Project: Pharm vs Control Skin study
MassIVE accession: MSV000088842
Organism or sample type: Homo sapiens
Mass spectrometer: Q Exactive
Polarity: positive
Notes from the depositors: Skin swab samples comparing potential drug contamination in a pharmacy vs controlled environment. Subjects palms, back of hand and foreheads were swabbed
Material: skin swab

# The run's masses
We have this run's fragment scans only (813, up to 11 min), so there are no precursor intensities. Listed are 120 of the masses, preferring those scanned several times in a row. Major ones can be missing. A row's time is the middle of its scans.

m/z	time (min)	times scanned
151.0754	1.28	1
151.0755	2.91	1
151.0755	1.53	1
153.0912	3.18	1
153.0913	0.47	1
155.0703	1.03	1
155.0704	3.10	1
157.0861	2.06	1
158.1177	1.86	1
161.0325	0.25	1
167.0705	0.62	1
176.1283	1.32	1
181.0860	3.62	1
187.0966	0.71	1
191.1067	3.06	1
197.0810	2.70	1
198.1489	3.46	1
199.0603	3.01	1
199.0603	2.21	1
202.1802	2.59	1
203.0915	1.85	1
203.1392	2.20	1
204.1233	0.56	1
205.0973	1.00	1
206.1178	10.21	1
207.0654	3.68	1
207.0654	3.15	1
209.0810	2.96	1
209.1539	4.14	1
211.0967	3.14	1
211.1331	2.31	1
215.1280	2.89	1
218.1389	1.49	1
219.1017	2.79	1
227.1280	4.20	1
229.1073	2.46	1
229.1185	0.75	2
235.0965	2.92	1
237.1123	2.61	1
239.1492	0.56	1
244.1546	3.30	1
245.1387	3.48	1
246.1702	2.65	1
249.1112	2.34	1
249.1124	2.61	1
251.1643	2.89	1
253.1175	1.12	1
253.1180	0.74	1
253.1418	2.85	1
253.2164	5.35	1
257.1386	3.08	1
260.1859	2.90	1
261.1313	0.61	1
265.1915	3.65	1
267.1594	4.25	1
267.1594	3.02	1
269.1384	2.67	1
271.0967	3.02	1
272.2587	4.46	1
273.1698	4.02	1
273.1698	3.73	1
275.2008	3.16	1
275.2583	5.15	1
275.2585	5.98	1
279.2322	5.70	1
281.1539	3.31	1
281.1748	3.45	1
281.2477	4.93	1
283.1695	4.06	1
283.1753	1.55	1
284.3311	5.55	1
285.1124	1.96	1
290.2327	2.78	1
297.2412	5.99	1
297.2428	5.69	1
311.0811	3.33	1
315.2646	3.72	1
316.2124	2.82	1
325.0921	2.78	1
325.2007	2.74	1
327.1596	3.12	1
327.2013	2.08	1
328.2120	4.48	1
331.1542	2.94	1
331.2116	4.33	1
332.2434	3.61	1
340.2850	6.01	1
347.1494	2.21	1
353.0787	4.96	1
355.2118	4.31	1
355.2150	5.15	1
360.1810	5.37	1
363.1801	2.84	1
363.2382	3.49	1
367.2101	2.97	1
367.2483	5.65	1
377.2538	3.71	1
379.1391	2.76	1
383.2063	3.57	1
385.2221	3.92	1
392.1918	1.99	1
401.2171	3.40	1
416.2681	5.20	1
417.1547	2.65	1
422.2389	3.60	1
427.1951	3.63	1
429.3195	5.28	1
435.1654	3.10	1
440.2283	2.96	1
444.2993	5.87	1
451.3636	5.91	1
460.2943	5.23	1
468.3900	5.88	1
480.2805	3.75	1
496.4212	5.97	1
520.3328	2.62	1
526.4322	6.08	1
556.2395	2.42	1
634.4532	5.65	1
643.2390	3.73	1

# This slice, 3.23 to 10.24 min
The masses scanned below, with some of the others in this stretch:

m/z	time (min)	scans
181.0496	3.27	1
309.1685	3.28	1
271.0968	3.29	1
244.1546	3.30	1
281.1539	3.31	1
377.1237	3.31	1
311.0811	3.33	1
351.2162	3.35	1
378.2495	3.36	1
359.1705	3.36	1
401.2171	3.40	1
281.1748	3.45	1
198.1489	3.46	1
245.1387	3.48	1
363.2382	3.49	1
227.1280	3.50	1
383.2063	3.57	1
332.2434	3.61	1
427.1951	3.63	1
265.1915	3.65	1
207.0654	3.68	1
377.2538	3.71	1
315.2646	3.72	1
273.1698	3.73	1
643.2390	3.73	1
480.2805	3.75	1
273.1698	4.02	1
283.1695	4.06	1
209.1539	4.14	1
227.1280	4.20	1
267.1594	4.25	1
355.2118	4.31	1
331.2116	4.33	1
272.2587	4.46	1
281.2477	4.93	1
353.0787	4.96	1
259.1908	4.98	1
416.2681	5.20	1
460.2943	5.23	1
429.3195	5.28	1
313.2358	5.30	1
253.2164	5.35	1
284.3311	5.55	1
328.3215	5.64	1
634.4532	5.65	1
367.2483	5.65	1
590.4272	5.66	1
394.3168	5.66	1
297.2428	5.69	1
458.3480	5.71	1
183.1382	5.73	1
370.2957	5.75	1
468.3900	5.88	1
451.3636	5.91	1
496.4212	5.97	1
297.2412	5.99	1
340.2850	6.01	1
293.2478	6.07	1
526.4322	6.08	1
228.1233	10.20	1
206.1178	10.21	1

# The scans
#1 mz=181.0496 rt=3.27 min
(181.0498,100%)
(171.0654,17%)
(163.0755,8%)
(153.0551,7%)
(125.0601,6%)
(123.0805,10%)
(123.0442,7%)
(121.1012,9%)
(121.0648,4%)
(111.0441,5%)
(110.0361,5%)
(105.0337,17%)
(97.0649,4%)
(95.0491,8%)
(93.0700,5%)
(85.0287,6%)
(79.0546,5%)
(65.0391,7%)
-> Ion formula C9H9O4+; adduct and structure open. Possibly formed in the source. Estimated probability 1.00.
Peak assignments: 65.0391 C5H5+; 79.0546 C6H7+; 85.0287 C4H5O2+ (C5H4O2 lost); 93.0700 C7H9+ (C2O4 lost); 95.0491 C6H7O+ (C3H2O3 lost); 97.0649 C6H9O+ (C3O3 lost); 105.0337 C7H5O+ (C2H4O3 lost); 110.0361 C6H6O2+•; 111.0441 C6H7O2+ (C3H2O2 lost); 123.0442 C7H7O2+ (C2H2O2 lost); 125.0601 C7H9O2+ (C2O2 lost); 153.0551 C8H9O3+ (CO lost); 181.0498 C9H9O4+ (precursor)

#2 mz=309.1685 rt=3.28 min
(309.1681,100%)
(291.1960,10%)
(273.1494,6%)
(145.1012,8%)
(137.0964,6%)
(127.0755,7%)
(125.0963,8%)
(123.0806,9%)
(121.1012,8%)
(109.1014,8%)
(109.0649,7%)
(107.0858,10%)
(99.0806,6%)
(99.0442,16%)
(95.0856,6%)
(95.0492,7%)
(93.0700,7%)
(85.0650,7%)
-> Low-mass fragments fit 145.1012 C11H13+, 137.0964 C9H13O+, 127.0755 C7H11O2+, 125.0963 C8H13O+, 123.0806 C8H11O+, 121.1012 C9H13+, 109.1014 C8H13+, 109.0649 C7H9O+, 107.0858 C8H11+, 99.0806 C6H11O+, 99.0442 C5H7O2+, 95.0856 C7H11+, 95.0492 C6H7O+, 93.0700 C7H9+, 85.0650 C5H9O+.

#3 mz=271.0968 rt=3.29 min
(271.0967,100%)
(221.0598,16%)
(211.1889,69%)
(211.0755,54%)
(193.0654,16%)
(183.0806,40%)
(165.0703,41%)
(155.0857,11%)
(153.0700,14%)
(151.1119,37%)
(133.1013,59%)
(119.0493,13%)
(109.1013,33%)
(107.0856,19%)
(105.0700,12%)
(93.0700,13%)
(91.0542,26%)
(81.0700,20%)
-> Ion C16H15O4+, likely [M+H]+ of C16H14O4; structure open. Estimated probability 0.77.
Peak assignments: 81.0700 C6H9+; 91.0542 C7H7+; 93.0700 C7H9+; 105.0700 C8H9+; 107.0856 C8H11+; 119.0493 C8H7O+; 153.0700 C12H9+; 155.0857 C12H11+; 165.0703 C13H9+; 183.0806 C13H11O+ (C3H4O3 lost); 193.0654 C14H9O+ (C2H6O3 lost); 211.0755 C14H11O2+ (C2H4O2 lost); 221.0598 C15H9O2+; 271.0967 C16H15O4+ (precursor)
Ranked candidates for C16H14O4 [M+H]+: COc1cc(C=Cc2ccc(O)c(C=O)c2)ccc1O, p=0.07; COc1cc(C=Cc2ccc(O)cc2)cc(C=O)c1O (in silico), p=0.05; none of these, p=0.88

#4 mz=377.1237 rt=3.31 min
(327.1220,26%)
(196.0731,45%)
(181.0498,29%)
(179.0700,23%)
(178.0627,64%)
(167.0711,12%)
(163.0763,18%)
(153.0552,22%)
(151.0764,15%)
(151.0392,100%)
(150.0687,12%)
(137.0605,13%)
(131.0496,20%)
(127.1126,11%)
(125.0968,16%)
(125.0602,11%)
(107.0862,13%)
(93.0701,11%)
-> Ion C19H21O8+, likely [M+H]+ of C19H20O8; structure open. Estimated probability 0.83.
Peak assignments: 93.0701 C7H9+; 107.0862 C8H11+; 125.0602 C7H9O2+; 125.0968 C8H13O+; 127.1126 C8H15O+; 131.0496 C9H7O+; 137.0605 C8H9O2+; 150.0687 C9H10O2+•; 151.0392 C8H7O3+; 151.0764 C9H11O2+; 153.0552 C8H9O3+; 163.0763 C10H11O2+; 167.0711 C9H11O3+; 178.0627 C10H10O3+•; 179.0700 C10H11O3+; 181.0498 C9H9O4+; 196.0731 C10H12O4+•

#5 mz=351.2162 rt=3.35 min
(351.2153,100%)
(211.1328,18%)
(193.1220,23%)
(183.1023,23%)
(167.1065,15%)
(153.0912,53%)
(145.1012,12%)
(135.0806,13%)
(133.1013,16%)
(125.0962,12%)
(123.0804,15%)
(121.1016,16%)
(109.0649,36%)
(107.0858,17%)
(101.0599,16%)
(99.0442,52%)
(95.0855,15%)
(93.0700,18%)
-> Ion C20H31O5+, likely [M+H]+ of C20H30O5; structure open. Estimated probability 0.74.
Peak assignments: 93.0700 C7H9+; 95.0855 C7H11+; 99.0442 C5H7O2+; 101.0599 C5H9O2+; 107.0858 C8H11+; 109.0649 C7H9O+; 121.1016 C9H13+; 123.0804 C8H11O+; 125.0962 C8H13O+; 133.1013 C10H13+; 135.0806 C9H11O+; 145.1012 C11H13+; 153.0912 C9H13O2+; 167.1065 C10H15O2+; 183.1023 C10H15O3+; 193.1220 C12H17O2+; 211.1328 C12H19O3+; 351.2153 C20H31O5+ (precursor)

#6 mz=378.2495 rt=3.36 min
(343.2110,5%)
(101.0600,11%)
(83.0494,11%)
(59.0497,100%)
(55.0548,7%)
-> Ion C18H36NO7+, likely [M+NH4]+ of C18H32O7; structure open. Estimated probability 0.82.
Peak assignments: 55.0548 C4H7+; 59.0497 C3H7O+; 83.0494 C5H7O+; 101.0600 C5H9O2+; 343.2110 C18H31O6+ (H2O + NH3 lost)

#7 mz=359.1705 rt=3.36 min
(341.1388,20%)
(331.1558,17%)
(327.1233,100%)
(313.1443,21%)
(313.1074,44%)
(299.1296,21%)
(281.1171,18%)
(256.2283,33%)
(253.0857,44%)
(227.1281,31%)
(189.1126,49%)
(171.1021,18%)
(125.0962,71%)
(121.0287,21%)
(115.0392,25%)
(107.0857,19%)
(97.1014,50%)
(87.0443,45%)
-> Losses from the precursor: C5H8O4 to 227.1281. Low-mass fragments fit 171.1021 C9H15O3+, 125.0962 C8H13O+, 115.0392 C5H7O3+, 107.0857 C8H11+, 97.1014 C7H13+, 87.0443 C4H7O2+.

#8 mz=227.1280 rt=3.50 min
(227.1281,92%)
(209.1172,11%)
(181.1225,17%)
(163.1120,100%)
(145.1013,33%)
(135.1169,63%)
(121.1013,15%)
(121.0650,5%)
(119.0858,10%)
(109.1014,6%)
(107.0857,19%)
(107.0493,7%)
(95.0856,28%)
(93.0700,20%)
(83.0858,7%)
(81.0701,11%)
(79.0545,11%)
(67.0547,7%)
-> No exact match. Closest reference: Dodecanedioic acid, O=C(O)CCCCCCCCCCC(=O)O ([M+H]+ 231.1591), shifted by -4.0313 (-H4). 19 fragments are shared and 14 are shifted. So [M+H]+ of C12H18O4. The scaffold is a hypothesis.
Peak assignments: 67.0547 C5H7+; 79.0545 C6H7+; 81.0701 C6H9+; 83.0858 C6H11+; 93.0700 C7H9+; 95.0856 C7H11+; 107.0493 C7H7O+; 107.0857 C8H11+; 109.1014 C8H13+; 119.0858 C9H11+; 121.0650 C8H9O+; 121.1013 C9H13+; 135.1169 C10H15+ (C2H4O4 lost); 145.1013 C11H13+; 163.1120 C11H15O+ (CH2O2 + H2O lost); 181.1225 C11H17O2+ (CH2O2 lost); 209.1172 C12H17O3+ (H2O lost); 227.1281 C12H19O4+ (precursor)

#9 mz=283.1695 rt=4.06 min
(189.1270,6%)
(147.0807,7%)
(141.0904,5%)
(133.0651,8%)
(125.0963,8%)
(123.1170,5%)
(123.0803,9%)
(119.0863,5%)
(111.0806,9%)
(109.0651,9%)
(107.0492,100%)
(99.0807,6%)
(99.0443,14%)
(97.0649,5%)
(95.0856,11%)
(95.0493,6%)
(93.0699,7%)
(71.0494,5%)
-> Ion formula C19H23O2+; adduct and structure open. Estimated probability 0.99.
Peak assignments: 71.0494 C4H7O+; 93.0699 C7H9+; 95.0493 C6H7O+; 95.0856 C7H11+; 97.0649 C6H9O+; 99.0443 C5H7O2+; 99.0807 C6H11O+; 107.0492 C7H7O+; 109.0651 C7H9O+; 111.0806 C7H11O+; 119.0863 C9H11+; 123.0803 C8H11O+; 123.1170 C9H15+; 125.0963 C8H13O+; 133.0651 C9H9O+; 141.0904 C8H13O2+; 147.0807 C10H11O+; 189.1270 C13H17O+ (C6H6O lost)
Ranked candidates for C19H22O2 [M+H]+: 1-(4-hydroxyphenyl)-7-phenylheptan-3-one, O=C(CCCCc1ccccc1)CCc1ccc(O)cc1, p=0.23; none of these, p=0.77

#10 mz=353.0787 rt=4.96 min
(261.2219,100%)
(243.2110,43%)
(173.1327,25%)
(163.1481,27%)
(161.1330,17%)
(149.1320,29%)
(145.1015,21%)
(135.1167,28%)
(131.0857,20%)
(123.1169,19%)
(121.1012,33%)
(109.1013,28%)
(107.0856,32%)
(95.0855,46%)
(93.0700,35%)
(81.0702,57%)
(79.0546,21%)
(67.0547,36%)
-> Low-mass fragments fit 173.1327 C13H17+, 161.1330 C12H17+, 145.1015 C11H13+, 135.1167 C10H15+, 131.0857 C10H11+, 123.1169 C9H15+, 121.1012 C9H13+, 109.1013 C8H13+, 107.0856 C8H11+, 95.0855 C7H11+, 93.0700 C7H9+, 81.0702 C6H9+, 79.0546 C6H7+, 67.0547 C5H7+.

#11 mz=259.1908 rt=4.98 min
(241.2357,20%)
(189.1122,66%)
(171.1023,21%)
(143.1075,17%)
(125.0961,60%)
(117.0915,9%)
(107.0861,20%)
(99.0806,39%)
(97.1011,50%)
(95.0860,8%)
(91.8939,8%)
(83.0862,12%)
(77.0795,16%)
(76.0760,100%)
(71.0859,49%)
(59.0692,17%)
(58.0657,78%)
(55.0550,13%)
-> Ion C14H27O4+, likely [M+H]+ of C14H26O4; structure open. Estimated probability 0.91. Class: Fatty Acyls. A better scan would help confirm this.
Peak assignments: 55.0550 C4H7+; 71.0859 C5H11+; 83.0862 C6H11+; 95.0860 C7H11+; 97.1011 C7H13+; 99.0806 C6H11O+; 107.0861 C8H11+; 117.0915 C6H13O2+; 125.0961 C8H13O+; 143.1075 C8H15O2+; 171.1023 C9H15O3+ (C5H12O lost); 189.1122 C9H17O4+ (C5H10 lost)
Ranked candidates for C14H26O4 [M+H]+: 9-(3-methylbutoxy)-9-oxononanoic acid, CC(C)CCOC(=O)CCCCCCCC(=O)O, p=0.31; 9-oxo-9-pentoxynonanoic acid, CCCCCOC(=O)CCCCCCCC(=O)O, p=0.12; 8-hexanoyloxyoctanoic acid, CCCCCC(=O)OCCCCCCCC(=O)O (in silico), p=0.03; none of these, p=0.54

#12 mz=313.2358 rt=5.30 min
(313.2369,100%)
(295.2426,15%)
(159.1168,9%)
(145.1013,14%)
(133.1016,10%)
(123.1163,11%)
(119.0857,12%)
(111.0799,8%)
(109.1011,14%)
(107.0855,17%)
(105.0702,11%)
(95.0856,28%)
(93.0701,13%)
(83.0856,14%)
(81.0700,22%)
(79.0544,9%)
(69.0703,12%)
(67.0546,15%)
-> Ion formula probably C16H34NaO4+. This ion alone may not settle the call. Estimated probability 0.69.
Peak assignments: 67.0546 C5H7+; 69.0703 C5H9+; 79.0544 C6H7+; 81.0700 C6H9+; 83.0856 C6H11+; 93.0701 C7H9+; 95.0856 C7H11+; 105.0702 C8H9+; 107.0855 C8H11+; 109.1011 C8H13+; 111.0799 C7H11O+; 119.0857 C9H11+; 123.1163 C9H15+; 133.1016 C10H13+; 313.2369 C16H34NaO4+ (precursor)

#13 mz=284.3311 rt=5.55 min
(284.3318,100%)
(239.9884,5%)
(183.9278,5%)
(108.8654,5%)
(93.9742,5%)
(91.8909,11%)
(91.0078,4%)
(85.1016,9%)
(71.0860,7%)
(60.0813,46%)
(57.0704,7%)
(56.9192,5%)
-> Candidate ion formulas, none certain: C19H42N+ 0.72. Under C19H42N+: fragments: 85.1016 C6H13+, 71.0860 C5H11+, 60.0813 C3H10N+, 57.0704 C4H9+.

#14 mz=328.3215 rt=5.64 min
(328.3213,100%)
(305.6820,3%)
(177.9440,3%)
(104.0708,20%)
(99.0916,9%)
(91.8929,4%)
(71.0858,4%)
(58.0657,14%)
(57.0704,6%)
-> Ion formula C20H42NO2+; adduct and structure open. Estimated probability 1.00.
Peak assignments: 57.0704 C4H9+; 58.0657 C3H8N+; 71.0858 C5H11+; 104.0708 C4H10NO2+; 328.3213 C20H42NO2+ (precursor)
Ranked candidates for C20H41NO2 [M+H]+: carboxymethyl-hexadecyl-dimethylazanium, CCCCCCCCCCCCCCCC[N+](C)(C)CC(=O)[O-], p=0.48; none of these, p=0.52

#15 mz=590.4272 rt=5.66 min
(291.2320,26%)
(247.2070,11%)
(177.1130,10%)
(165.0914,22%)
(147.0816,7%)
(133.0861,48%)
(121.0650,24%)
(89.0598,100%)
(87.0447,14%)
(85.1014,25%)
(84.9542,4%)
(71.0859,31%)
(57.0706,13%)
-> Ion C31H60NO9+, likely [M+NH4]+ of C31H56O9; structure open. Estimated probability 0.98. Class: Phenol ethers.
Peak assignments: 57.0706 C4H9+; 71.0859 C5H11+; 85.1014 C6H13+; 87.0447 C4H7O2+; 121.0650 C8H9O+; 147.0816 C10H11O+; 165.0914 C10H13O2+; 291.2320 C19H31O2+
Ranked candidates for C31H56O9 [M+NH4]+: CCCCCCCCCc1ccc(OCCOCCOCCOCCOCCOCCOCCOCCO)cc1, p=0.42; CCCCCCC(C)(C)c1ccc(OCCOCCOCCOCCOCCOCCOCCOCCO)cc1, p=0.07; CCC(C)CCC(CC)c1ccc(OCCOCCOCCOCCOCCOCCOCCOCCO)cc1, p=0.03; none of these, p=0.48

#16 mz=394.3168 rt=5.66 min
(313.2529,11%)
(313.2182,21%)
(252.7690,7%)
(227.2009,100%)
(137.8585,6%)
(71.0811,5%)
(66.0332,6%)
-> Ion formula probably C20H44NO6+. Some main peaks are unassigned, so the spectrum may be mixed.

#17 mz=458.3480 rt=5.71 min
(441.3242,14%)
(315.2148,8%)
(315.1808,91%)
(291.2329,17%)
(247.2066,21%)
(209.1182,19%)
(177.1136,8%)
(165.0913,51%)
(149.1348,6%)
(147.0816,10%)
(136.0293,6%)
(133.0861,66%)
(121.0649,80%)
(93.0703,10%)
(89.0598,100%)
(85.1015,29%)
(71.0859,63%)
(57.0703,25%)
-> Ion formula C25H48NO6+; adduct and structure open. Estimated probability 1.00. Class: Benzene and substituted derivatives.
Peak assignments: 57.0703 C4H9+; 71.0859 C5H11+; 85.1015 C6H13+; 93.0703 C7H9+; 121.0649 C8H9O+; 147.0816 C10H11O+; 165.0913 C10H13O2+; 209.1182 C12H17O3+; 247.2066 C17H27O+; 315.1808 C16H27O6+

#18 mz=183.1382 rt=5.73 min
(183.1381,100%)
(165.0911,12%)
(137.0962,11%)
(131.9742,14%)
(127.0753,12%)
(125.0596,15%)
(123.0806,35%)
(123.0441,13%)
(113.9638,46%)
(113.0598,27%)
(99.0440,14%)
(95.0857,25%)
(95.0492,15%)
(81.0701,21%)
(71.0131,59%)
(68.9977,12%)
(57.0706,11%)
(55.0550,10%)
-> Ion C11H19O2+, likely [M+H]+ of C11H18O2; structure open. Estimated probability 0.94.
Peak assignments: 55.0550 C4H7+; 57.0706 C4H9+; 68.9977 C3HO2+; 71.0131 C3H3O2+; 81.0701 C6H9+; 95.0492 C6H7O+ (C5H12O lost); 95.0857 C7H11+ (C4H8O2 lost); 99.0440 C5H7O2+ (C6H12 lost); 113.0598 C6H9O2+ (C5H10 lost); 123.0806 C8H11O+ (C3H8O lost); 125.0596 C7H9O2+ (C4H10 lost); 127.0753 C7H11O2+ (C4H8 lost); 137.0962 C9H13O+ (C2H6O lost); 183.1381 C11H19O2+ (precursor)

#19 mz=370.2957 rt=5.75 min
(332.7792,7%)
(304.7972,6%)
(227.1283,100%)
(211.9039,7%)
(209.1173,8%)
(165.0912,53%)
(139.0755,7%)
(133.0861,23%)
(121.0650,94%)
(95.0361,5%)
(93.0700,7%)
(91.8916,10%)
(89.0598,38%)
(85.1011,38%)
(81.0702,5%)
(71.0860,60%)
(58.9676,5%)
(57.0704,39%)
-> Ion C21H40NO4+, likely [M+NH4]+ of C21H36O4; structure open. Estimated probability 0.95. Class: Phenol ethers.
Peak assignments: 57.0704 C4H9+; 71.0860 C5H11+; 81.0702 C6H9+; 85.1011 C6H13+; 93.0700 C7H9+; 121.0650 C8H9O+; 139.0755 C8H11O2+; 165.0912 C10H13O2+; 227.1283 C12H19O4+
Ranked candidates for C21H36O4 [M+NH4]+: CCCCCCC(C)(C)c1ccc(OCCOCCOCCO)cc1, p=0.29; none of these, p=0.71

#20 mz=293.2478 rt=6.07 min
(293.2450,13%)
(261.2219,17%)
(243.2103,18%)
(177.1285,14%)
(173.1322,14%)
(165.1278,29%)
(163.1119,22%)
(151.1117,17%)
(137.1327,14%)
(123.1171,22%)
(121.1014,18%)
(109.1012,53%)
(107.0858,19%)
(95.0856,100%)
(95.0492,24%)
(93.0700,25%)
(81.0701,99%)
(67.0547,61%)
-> A weak lead: FA 18:3 methyl ester, C19H32O2, [M+H]+. Estimated probability 0.58.
Peak assignments: 67.0547 C5H7+; 81.0701 C6H9+; 93.0700 C7H9+; 95.0492 C6H7O+; 95.0856 C7H11+; 107.0858 C8H11+; 109.1012 C8H13+; 121.1014 C9H13+; 123.1171 C9H15+; 137.1327 C10H17+; 151.1117 C10H15O+; 163.1119 C11H15O+; 165.1278 C11H17O+; 177.1285 C12H17O+; 243.2103 C18H27+; 261.2219 C18H29O+ (CH4O lost); 293.2450 C19H33O2+ (precursor)

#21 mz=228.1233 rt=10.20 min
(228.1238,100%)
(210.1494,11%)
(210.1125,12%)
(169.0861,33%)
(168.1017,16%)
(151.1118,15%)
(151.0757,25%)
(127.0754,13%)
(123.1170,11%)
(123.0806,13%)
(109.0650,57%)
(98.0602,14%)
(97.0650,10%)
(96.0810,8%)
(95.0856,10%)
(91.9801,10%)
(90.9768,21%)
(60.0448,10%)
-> Ion formula C11H18NO4+; adduct and structure open. Estimated probability 0.98.
Peak assignments: 60.0448 C2H6NO+; 95.0856 C7H11+; 96.0810 C6H10N+; 97.0650 C6H9O+; 98.0602 C5H8NO+; 109.0650 C7H9O+; 123.0806 C8H11O+; 123.1170 C9H15+; 127.0754 C7H11O2+; 151.0757 C9H11O2+ (C2H7NO2 lost); 151.1118 C10H15O+ (CH3NO3 lost); 168.1017 C9H14NO2+ (C2H4O2 lost); 169.0861 C9H13O3+ (C2H5NO lost); 210.1125 C11H16NO3+ (H2O lost); 228.1238 C11H18NO4+ (precursor)

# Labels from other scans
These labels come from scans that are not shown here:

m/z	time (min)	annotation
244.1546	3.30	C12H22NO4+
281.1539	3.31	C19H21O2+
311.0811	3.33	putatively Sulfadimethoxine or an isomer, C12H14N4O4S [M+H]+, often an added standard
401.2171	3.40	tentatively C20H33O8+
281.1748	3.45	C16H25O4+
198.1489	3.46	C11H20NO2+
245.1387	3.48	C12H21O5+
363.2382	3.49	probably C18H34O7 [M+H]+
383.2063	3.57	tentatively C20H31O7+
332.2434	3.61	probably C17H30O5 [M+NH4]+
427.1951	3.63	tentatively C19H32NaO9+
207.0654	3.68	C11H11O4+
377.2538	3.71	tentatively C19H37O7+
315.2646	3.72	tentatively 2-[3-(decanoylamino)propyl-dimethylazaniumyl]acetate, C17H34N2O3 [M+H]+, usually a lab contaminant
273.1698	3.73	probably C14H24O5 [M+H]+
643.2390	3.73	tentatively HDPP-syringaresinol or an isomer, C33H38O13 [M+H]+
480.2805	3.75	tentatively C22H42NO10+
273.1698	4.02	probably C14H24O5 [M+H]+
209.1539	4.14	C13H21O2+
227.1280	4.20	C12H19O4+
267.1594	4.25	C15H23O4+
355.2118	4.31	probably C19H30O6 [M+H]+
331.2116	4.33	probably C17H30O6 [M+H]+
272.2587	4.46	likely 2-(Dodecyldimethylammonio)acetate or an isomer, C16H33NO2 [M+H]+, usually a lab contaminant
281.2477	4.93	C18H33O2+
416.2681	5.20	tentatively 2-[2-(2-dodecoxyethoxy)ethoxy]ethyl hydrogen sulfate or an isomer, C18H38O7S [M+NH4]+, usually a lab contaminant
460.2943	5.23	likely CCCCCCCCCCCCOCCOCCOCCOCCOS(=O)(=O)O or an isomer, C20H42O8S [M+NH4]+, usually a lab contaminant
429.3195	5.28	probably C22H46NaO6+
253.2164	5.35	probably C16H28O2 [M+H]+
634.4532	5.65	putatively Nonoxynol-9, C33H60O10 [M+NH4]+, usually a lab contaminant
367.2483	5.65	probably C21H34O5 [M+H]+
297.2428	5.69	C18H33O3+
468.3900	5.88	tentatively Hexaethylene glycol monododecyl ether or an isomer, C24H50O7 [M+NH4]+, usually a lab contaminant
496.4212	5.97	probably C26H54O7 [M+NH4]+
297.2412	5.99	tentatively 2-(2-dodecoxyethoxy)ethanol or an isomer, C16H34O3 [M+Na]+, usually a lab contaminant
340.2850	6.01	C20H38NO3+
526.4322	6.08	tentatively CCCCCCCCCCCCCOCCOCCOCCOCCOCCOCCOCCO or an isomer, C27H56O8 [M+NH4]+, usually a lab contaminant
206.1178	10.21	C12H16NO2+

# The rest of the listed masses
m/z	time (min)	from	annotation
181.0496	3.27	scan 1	C9H9O4+
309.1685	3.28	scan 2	unlabelled
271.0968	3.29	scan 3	probably C16H14O4 [M+H]+
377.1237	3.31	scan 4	probably C19H20O8 [M+H]+
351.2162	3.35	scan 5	probably C20H30O5 [M+H]+
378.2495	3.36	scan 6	probably C18H32O7 [M+NH4]+
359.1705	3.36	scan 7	unlabelled
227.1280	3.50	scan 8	probably C12H18O4 [M+H]+
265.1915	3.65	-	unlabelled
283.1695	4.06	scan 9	C19H23O2+
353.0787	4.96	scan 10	unlabelled
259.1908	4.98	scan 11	probably C14H26O4 [M+H]+
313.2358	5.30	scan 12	tentatively C16H34NaO4+
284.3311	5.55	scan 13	unlabelled
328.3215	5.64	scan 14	C20H42NO2+
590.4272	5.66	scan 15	probably C31H56O9 [M+NH4]+
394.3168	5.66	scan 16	tentatively C20H44NO6+ (the spectrum may be mixed)
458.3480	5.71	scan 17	C25H48NO6+
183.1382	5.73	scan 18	probably C11H18O2 [M+H]+
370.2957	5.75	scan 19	probably C21H36O4 [M+NH4]+
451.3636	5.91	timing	probably [M+H]+ of the molecule that gives 468.3900 (tentatively Hexaethylene glycol monododecyl ether or an isomer), usually a lab contaminant
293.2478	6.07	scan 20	tentatively FA 18:3 methyl ester, C19H32O2 [M+H]+
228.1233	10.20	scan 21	C11H18NO4+

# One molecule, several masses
- At 5.88 min, 2 masses probably come from one molecule, tentatively Hexaethylene glycol monododecyl ether or an isomer (C24H50O7), usually a lab contaminant: 468.3900 [M+NH4]+ and 451.3636 [M+H]+.